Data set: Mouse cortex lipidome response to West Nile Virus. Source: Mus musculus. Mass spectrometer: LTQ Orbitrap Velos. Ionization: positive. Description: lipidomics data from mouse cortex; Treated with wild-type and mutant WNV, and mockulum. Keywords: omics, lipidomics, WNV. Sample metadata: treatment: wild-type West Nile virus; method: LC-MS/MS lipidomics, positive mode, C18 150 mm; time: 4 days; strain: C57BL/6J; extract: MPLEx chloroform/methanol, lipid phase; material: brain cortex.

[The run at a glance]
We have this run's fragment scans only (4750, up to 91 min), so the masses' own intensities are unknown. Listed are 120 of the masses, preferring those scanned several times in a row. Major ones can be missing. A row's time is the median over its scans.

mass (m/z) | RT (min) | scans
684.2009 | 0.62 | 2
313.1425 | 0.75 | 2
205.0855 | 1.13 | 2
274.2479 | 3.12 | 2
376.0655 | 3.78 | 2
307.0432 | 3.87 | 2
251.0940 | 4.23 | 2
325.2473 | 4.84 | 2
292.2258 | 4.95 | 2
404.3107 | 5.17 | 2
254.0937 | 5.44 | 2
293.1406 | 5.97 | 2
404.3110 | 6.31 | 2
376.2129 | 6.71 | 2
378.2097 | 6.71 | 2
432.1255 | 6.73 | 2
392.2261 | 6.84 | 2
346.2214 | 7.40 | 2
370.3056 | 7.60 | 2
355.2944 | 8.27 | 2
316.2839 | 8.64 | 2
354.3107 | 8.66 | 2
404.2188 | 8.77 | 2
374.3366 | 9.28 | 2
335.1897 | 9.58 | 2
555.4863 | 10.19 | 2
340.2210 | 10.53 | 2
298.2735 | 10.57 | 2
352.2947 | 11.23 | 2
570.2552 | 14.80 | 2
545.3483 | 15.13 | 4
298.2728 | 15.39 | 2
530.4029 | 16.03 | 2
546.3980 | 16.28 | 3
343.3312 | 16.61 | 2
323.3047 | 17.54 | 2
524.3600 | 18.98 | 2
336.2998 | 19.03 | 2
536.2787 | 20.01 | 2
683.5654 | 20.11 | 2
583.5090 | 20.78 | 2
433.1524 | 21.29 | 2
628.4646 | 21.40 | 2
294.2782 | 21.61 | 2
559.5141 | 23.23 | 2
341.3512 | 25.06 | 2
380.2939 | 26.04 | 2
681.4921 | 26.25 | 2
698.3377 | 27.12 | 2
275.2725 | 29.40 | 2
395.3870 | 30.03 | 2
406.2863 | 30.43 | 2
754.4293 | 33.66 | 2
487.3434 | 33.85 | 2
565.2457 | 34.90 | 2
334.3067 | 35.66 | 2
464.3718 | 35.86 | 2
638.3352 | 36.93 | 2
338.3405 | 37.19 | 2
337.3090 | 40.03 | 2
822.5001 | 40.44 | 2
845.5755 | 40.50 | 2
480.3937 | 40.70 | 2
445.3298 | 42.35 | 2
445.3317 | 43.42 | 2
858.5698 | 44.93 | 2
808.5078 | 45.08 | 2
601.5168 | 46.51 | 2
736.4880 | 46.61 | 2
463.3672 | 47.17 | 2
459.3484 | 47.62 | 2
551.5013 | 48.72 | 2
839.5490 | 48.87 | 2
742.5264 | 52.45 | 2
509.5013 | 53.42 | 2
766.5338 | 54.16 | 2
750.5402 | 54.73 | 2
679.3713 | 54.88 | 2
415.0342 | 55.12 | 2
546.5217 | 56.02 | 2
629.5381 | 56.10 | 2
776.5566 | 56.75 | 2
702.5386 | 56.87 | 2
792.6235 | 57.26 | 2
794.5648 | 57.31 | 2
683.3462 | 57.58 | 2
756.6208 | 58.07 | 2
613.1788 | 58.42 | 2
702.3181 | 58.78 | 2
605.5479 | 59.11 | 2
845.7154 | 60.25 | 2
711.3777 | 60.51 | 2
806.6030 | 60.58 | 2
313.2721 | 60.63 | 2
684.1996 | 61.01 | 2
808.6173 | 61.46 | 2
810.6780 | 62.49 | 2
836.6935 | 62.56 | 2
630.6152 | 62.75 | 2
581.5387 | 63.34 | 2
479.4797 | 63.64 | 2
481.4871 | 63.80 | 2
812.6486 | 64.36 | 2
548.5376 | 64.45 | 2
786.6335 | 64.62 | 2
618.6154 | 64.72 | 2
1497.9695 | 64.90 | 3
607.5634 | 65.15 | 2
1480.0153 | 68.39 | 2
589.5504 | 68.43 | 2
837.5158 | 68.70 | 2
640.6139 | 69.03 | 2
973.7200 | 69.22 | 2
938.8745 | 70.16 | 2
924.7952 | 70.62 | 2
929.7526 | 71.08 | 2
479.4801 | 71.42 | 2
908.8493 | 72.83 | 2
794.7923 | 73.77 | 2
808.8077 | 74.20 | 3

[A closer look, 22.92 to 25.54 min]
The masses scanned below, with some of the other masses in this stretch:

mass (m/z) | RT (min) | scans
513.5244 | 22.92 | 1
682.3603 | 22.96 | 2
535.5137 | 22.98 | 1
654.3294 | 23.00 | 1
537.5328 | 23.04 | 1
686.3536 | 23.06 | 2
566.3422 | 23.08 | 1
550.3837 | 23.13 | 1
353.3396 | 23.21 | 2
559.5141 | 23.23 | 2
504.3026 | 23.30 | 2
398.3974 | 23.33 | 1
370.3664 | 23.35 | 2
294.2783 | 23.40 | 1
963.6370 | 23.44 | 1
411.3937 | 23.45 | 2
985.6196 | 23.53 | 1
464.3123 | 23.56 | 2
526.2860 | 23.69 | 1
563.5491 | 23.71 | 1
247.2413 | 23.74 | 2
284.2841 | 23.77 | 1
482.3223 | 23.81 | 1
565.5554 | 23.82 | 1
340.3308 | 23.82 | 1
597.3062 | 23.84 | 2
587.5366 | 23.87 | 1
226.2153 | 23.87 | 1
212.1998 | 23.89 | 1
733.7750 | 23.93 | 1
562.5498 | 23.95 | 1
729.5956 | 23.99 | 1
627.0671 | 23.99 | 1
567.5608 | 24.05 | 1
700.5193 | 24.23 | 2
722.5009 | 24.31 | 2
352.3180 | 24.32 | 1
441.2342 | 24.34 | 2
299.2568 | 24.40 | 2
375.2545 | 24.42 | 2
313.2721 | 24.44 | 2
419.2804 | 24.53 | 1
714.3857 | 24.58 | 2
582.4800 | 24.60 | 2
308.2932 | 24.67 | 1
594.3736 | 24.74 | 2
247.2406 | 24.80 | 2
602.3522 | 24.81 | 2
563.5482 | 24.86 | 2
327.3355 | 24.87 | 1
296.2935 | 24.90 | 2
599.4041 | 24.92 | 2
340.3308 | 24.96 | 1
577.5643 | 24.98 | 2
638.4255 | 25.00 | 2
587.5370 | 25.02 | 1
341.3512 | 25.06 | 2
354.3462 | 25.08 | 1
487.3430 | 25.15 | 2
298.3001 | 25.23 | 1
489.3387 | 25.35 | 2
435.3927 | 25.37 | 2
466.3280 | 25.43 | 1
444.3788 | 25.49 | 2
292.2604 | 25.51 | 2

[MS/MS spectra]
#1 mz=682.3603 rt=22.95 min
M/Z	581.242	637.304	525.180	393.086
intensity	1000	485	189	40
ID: Candidate ion formulas, none certain: C31H56NO15+, score 0.70. Assuming C31H56NO15+: fragment formulas: 637.304 C29H49O15+, 581.242 C25H41O15+, 525.180 C21H33O15+, 393.086 C11H21O15+. Losses from the precursor: C2H7N to 637.304.

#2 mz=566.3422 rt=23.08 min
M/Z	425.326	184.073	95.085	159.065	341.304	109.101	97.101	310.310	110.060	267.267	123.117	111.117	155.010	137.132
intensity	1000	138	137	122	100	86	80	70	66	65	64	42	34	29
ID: Ion formula C27H53NO9P+; adduct and structure open. Confidence 1.00. Likely class: Glycerophospholipids.
Assigned peaks:
- 95.085: C7H11+
- 97.101: C7H13+
- 109.101: C8H13+
- 110.060: C6H8NO+
- 111.117: C8H15+
- 123.117: C9H15+
- 159.065: C7H11O4+
- 184.073: C5H15NO4P+
- 267.267: C18H35O+
- 310.310: C20H40NO+
- 341.304: C21H41O3+
- 425.326: C25H45O5+

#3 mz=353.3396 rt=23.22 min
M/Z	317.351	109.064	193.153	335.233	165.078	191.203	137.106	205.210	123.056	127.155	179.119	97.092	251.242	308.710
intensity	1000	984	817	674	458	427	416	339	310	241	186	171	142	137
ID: Ion formula C23H45O2+; adduct and structure open. A better scan would help confirm this. Some main peaks are unassigned, so the spectrum may be mixed.

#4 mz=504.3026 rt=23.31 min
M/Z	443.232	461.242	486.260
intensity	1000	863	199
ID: Ion formula C23H48NNaO7P+; adduct and structure open. A better scan would help confirm this. Some main peaks are unassigned, so the spectrum may be mixed.

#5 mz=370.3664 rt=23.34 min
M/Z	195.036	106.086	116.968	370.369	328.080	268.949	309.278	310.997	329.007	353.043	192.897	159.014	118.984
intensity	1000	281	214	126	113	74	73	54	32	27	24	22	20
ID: Ion formula probably C23H48NO2+. A better scan would help confirm this. Some main peaks are unassigned, so the spectrum may be mixed.

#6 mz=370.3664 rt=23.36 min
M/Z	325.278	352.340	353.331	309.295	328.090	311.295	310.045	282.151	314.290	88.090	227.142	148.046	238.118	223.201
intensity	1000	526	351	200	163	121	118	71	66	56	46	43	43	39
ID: Ion formula probably C23H48NO2+. Some main peaks are unassigned, so the spectrum may be mixed.

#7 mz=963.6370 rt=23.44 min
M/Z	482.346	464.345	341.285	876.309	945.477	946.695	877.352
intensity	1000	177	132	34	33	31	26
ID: Ion formula C46H97N2O14P2+; adduct and structure open. This ion alone may not settle the call. Confidence 0.94.
Assigned peaks:
- 482.346: C27H48NO6+

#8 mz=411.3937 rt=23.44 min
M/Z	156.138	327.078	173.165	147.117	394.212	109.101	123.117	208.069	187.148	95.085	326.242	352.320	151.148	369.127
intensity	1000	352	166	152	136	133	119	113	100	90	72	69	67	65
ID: Small ions: 173.165 C9H21N2O+, 156.138 C9H18NO+, 151.148 C11H19+, 147.117 C11H15+, 123.117 C9H15+, 109.101 C8H13+, 95.085 C7H11+.

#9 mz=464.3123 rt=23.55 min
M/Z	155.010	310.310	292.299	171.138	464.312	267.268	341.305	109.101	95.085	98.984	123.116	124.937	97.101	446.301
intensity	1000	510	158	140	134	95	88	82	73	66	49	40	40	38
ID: C23H47NO6P+; most likely C23H46NO6P as [M+H]+. No structure assigned. Confidence 0.78.
Assigned peaks:
- 95.085: C7H11+
- 98.984: H4O4P+
- 109.101: C8H13+
- 123.116: C9H15+
- 155.010: C3H8O5P+
- 171.138: C10H19O2+
- 267.268: C18H35O+
- 292.299: C20H38N+
- 310.310: C20H40NO+
- 341.305: C21H41O3+
- 464.312: precursor

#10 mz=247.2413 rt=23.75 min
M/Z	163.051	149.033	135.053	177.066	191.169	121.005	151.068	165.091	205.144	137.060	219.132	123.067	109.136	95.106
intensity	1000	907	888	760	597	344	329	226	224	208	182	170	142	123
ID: Ion formula C18H31+; adduct and structure open. A better scan would help confirm this. Some main peaks are unassigned, so the spectrum may be mixed.

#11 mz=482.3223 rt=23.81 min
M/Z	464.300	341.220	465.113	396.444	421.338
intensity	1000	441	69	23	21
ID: Ion formula probably C23H49NO7P+. This ion alone may not settle the call. Some main peaks are unassigned, so the spectrum may be mixed.

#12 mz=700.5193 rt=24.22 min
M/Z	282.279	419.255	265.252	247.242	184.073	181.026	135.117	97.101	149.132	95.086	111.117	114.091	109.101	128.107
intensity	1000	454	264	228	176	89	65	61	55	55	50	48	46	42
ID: Small ions: 149.132 C11H17+, 135.117 C10H15+, 111.117 C8H15+, 97.101 C7H13+, 95.086 C7H11+.

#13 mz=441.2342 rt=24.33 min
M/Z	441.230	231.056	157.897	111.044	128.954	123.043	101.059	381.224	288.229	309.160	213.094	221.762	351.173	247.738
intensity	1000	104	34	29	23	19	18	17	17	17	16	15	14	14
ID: Small ions: 111.044 C6H7O2+, 101.059 C5H9O2+.

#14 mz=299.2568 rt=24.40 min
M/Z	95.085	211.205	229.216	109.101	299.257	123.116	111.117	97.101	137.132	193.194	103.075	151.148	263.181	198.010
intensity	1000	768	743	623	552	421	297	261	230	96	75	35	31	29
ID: Ion formula C18H35O3+; adduct and structure open. Confidence 1.00.
Assigned peaks:
- 95.085: C7H11+
- 97.101: C7H13+
- 103.075: C5H11O2+
- 109.101: C8H13+
- 111.117: C8H15+
- 123.116: C9H15+
- 137.132: C10H17+
- 193.194: C14H25+
- 211.205: C14H27O+
- 229.216: C14H29O2+
- 299.257: precursor

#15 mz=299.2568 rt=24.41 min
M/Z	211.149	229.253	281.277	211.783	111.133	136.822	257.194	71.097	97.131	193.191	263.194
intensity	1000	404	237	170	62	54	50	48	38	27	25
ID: Ion formula probably C18H35O3+. Some main peaks are unassigned, so the spectrum may be mixed.

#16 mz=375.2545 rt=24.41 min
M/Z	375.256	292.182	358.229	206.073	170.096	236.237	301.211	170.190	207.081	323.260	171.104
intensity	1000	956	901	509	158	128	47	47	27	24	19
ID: Candidate ion formulas, none certain: C23H36ClN2+, score 0.44. Losses from the precursor: NH3 to 358.229. Small ions: 170.096 C12H12N+.

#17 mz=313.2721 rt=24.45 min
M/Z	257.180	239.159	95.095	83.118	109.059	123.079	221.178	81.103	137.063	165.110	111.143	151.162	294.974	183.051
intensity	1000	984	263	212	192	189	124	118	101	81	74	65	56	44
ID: Ion formula C19H37O3+; adduct and structure open. A better scan would help confirm this. Some main peaks are unassigned, so the spectrum may be mixed.

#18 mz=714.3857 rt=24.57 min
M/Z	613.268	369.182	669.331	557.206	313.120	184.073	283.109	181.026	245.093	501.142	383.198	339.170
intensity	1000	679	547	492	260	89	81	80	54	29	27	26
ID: Candidate ion formulas, none certain: C30H61NNaO16+, score 0.16. Losses from the precursor: C2H7N to 669.331.

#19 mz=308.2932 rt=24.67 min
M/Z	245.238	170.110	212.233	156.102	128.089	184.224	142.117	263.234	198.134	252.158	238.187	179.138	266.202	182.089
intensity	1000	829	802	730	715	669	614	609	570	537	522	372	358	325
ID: Unknown.

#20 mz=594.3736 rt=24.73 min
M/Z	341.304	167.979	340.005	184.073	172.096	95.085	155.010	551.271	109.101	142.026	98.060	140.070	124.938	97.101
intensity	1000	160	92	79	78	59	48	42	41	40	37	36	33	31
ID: Ion formula probably C29H57NO9P+. Confidence 0.53.
Assigned peaks:
- 95.085: C7H11+
- 109.101: C8H13+
- 155.010: C3H8O5P+
- 172.096: C8H14NO3+
- 184.073: C5H15NO4P+
- 341.304: C21H41O3+

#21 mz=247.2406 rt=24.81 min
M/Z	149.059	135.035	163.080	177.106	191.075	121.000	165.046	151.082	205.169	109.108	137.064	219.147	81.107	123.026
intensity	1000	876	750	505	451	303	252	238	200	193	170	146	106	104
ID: Ion formula C18H31+; adduct and structure open. A better scan would help confirm this. Some main peaks are unassigned, so the spectrum may be mixed.

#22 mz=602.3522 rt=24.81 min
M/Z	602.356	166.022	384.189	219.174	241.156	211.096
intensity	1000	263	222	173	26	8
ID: [M+Na]+ of C34H49N3O5, probably Cn1c(=O)n(Cc2cc(C(C)(C)C)c(O)c(C(C)(C)C)c2)c(=O)n(Cc2cc(C(C)(C)C)c(O)c(C(C)(C)C)c2)c1=O. Confidence 0.77. Likely class: Benzene and substituted derivatives.
Structure candidates for C34H49N3O5 [M+Na]+, most likely first:
- Cn1c(=O)n(Cc2cc(C(C)(C)C)c(O)c(C(C)(C)C)c2)c(=O)n(Cc2cc(C(C)(C)C)c(O)c(C(C)(C)C)c2)c1=O: 77%
- something else: 23%
Assigned peaks:
- 166.022: C4H5N3NaO3+
- 219.174: C15H23O+ (piece *Cc1cc(C(C)(C)C)c(O)c(C(C)(C)C)c1)
- 241.156: C15H22NaO+
- 384.189: C19H27N3NaO4+
- 602.356: precursor

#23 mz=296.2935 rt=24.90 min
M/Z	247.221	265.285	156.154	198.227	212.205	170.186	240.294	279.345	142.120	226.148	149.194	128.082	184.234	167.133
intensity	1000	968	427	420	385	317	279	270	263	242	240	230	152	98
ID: Ion formula probably C19H38NO+. A better scan would help confirm this. Some main peaks are unassigned, so the spectrum may be mixed.

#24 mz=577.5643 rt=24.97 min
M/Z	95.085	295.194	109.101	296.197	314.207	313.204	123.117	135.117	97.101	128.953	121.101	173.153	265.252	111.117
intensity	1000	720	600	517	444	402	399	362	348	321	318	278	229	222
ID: Small ions: 135.117 C10H15+, 123.117 C9H15+, 121.101 C9H13+, 111.117 C8H15+, 109.101 C8H13+, 97.101 C7H13+, 95.085 C7H11+.

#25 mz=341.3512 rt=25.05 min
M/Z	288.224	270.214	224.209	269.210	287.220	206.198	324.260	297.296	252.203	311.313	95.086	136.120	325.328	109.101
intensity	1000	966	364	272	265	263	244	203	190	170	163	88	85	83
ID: Small ions: 109.101 C8H13+, 95.086 C7H11+.

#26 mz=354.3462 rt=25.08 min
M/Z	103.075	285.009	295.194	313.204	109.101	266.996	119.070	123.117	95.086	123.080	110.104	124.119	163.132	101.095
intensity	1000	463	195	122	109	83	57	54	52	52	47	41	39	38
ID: Small ions: 123.117 C9H15+, 123.080 C8H11O+, 119.070 C5H11O3+, 109.101 C8H13+, 103.075 C5H11O2+, 95.086 C7H11+.

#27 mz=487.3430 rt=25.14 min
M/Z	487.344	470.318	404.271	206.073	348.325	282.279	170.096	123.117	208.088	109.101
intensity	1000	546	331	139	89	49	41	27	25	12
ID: Candidate ion formulas, none certain: C30H48ClN2O+, score 0.47. Losses from the precursor: NH3 to 470.318. Small ions: 170.096 C12H12N+.

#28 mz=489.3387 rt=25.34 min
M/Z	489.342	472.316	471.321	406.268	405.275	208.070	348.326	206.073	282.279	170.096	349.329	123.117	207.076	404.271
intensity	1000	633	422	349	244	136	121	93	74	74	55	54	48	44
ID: Small ions: 170.096 C12H12N+, 123.117 C9H15+.

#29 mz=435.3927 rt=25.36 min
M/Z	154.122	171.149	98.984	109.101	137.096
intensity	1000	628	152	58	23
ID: Ion formula C27H51N2O2+; adduct and structure open. Confidence 1.00.
Assigned peaks:
- 109.101: C8H13+
- 154.122: C9H16NO+
- 171.149: C9H19N2O+

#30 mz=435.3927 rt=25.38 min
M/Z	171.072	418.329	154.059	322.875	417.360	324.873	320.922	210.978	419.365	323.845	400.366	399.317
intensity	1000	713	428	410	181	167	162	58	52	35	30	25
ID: Ion formula C27H51N2O2+; adduct and structure open. A better scan would help confirm this. Some main peaks are unassigned, so the spectrum may be mixed.

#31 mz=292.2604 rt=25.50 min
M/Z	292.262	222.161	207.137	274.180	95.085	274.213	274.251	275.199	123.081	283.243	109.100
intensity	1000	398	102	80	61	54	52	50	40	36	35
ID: Losses from the precursor: H2O to 274.251.

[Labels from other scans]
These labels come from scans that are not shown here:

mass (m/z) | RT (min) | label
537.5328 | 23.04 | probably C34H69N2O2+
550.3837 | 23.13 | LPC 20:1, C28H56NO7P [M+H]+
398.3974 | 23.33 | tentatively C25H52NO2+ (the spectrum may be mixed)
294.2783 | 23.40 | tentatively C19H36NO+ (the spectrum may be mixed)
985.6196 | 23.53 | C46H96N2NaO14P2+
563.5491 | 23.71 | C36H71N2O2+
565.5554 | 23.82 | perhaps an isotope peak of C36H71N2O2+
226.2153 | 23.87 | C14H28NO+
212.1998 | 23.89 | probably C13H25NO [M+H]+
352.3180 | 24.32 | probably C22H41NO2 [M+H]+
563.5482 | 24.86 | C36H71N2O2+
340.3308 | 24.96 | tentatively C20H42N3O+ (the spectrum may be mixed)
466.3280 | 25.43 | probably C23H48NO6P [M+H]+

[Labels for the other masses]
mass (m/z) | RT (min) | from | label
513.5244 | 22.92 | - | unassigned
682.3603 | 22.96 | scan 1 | unassigned
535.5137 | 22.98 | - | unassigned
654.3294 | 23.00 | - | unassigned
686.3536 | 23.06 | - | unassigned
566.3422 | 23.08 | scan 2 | C27H53NO9P+
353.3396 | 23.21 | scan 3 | probably C23H45O2+ (the spectrum may be mixed)
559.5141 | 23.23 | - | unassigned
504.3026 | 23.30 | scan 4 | probably C23H48NNaO7P+ (the spectrum may be mixed)
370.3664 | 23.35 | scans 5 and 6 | tentatively C23H48NO2+ (the spectrum may be mixed)
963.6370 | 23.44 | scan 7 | probably C46H97N2O14P2+
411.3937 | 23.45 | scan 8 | unassigned
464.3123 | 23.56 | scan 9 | probably C23H46NO6P [M+H]+
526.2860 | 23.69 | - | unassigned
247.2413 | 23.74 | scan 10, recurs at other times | probably C18H31+ (the spectrum may be mixed) (perhaps background, or a peak's tail)
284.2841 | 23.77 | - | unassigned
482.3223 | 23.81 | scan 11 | tentatively C23H49NO7P+ (the spectrum may be mixed)
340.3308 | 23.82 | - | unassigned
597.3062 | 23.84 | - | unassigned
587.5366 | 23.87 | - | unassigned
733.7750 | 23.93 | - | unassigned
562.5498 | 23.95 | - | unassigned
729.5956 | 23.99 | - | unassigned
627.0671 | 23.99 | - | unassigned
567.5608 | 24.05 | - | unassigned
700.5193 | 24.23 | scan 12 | unassigned
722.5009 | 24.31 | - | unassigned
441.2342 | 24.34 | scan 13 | unassigned
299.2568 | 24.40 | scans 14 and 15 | C18H35O3+
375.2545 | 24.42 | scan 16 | unassigned
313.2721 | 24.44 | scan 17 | probably C19H37O3+ (the spectrum may be mixed)
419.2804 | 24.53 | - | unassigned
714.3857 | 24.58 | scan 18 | unassigned
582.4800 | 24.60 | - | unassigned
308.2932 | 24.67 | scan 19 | unassigned
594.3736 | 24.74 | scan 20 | tentatively C29H57NO9P+
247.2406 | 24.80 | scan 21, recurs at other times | probably C18H31+ (the spectrum may be mixed) (perhaps background, or a peak's tail)
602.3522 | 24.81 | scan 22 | likely Cn1c(=O)n(Cc2cc(C(C)(C)C)c(O)c(C(C)(C)C)c2)c(=O)n(Cc2cc(C(C)(C)C)c(O)c(C(C)(C)C)c2)c1=O, C34H49N3O5 [M+Na]+, usually a lab contaminant
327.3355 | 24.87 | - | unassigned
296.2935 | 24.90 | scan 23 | tentatively C19H38NO+ (the spectrum may be mixed)
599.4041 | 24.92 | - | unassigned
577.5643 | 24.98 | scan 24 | unassigned
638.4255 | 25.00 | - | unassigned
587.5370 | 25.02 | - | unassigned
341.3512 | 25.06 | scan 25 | unassigned
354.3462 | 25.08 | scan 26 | unassigned
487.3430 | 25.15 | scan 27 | unassigned
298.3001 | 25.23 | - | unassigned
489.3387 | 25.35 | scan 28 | unassigned
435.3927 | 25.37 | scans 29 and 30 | C27H51N2O2+
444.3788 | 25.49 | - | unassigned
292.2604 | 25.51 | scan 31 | unassigned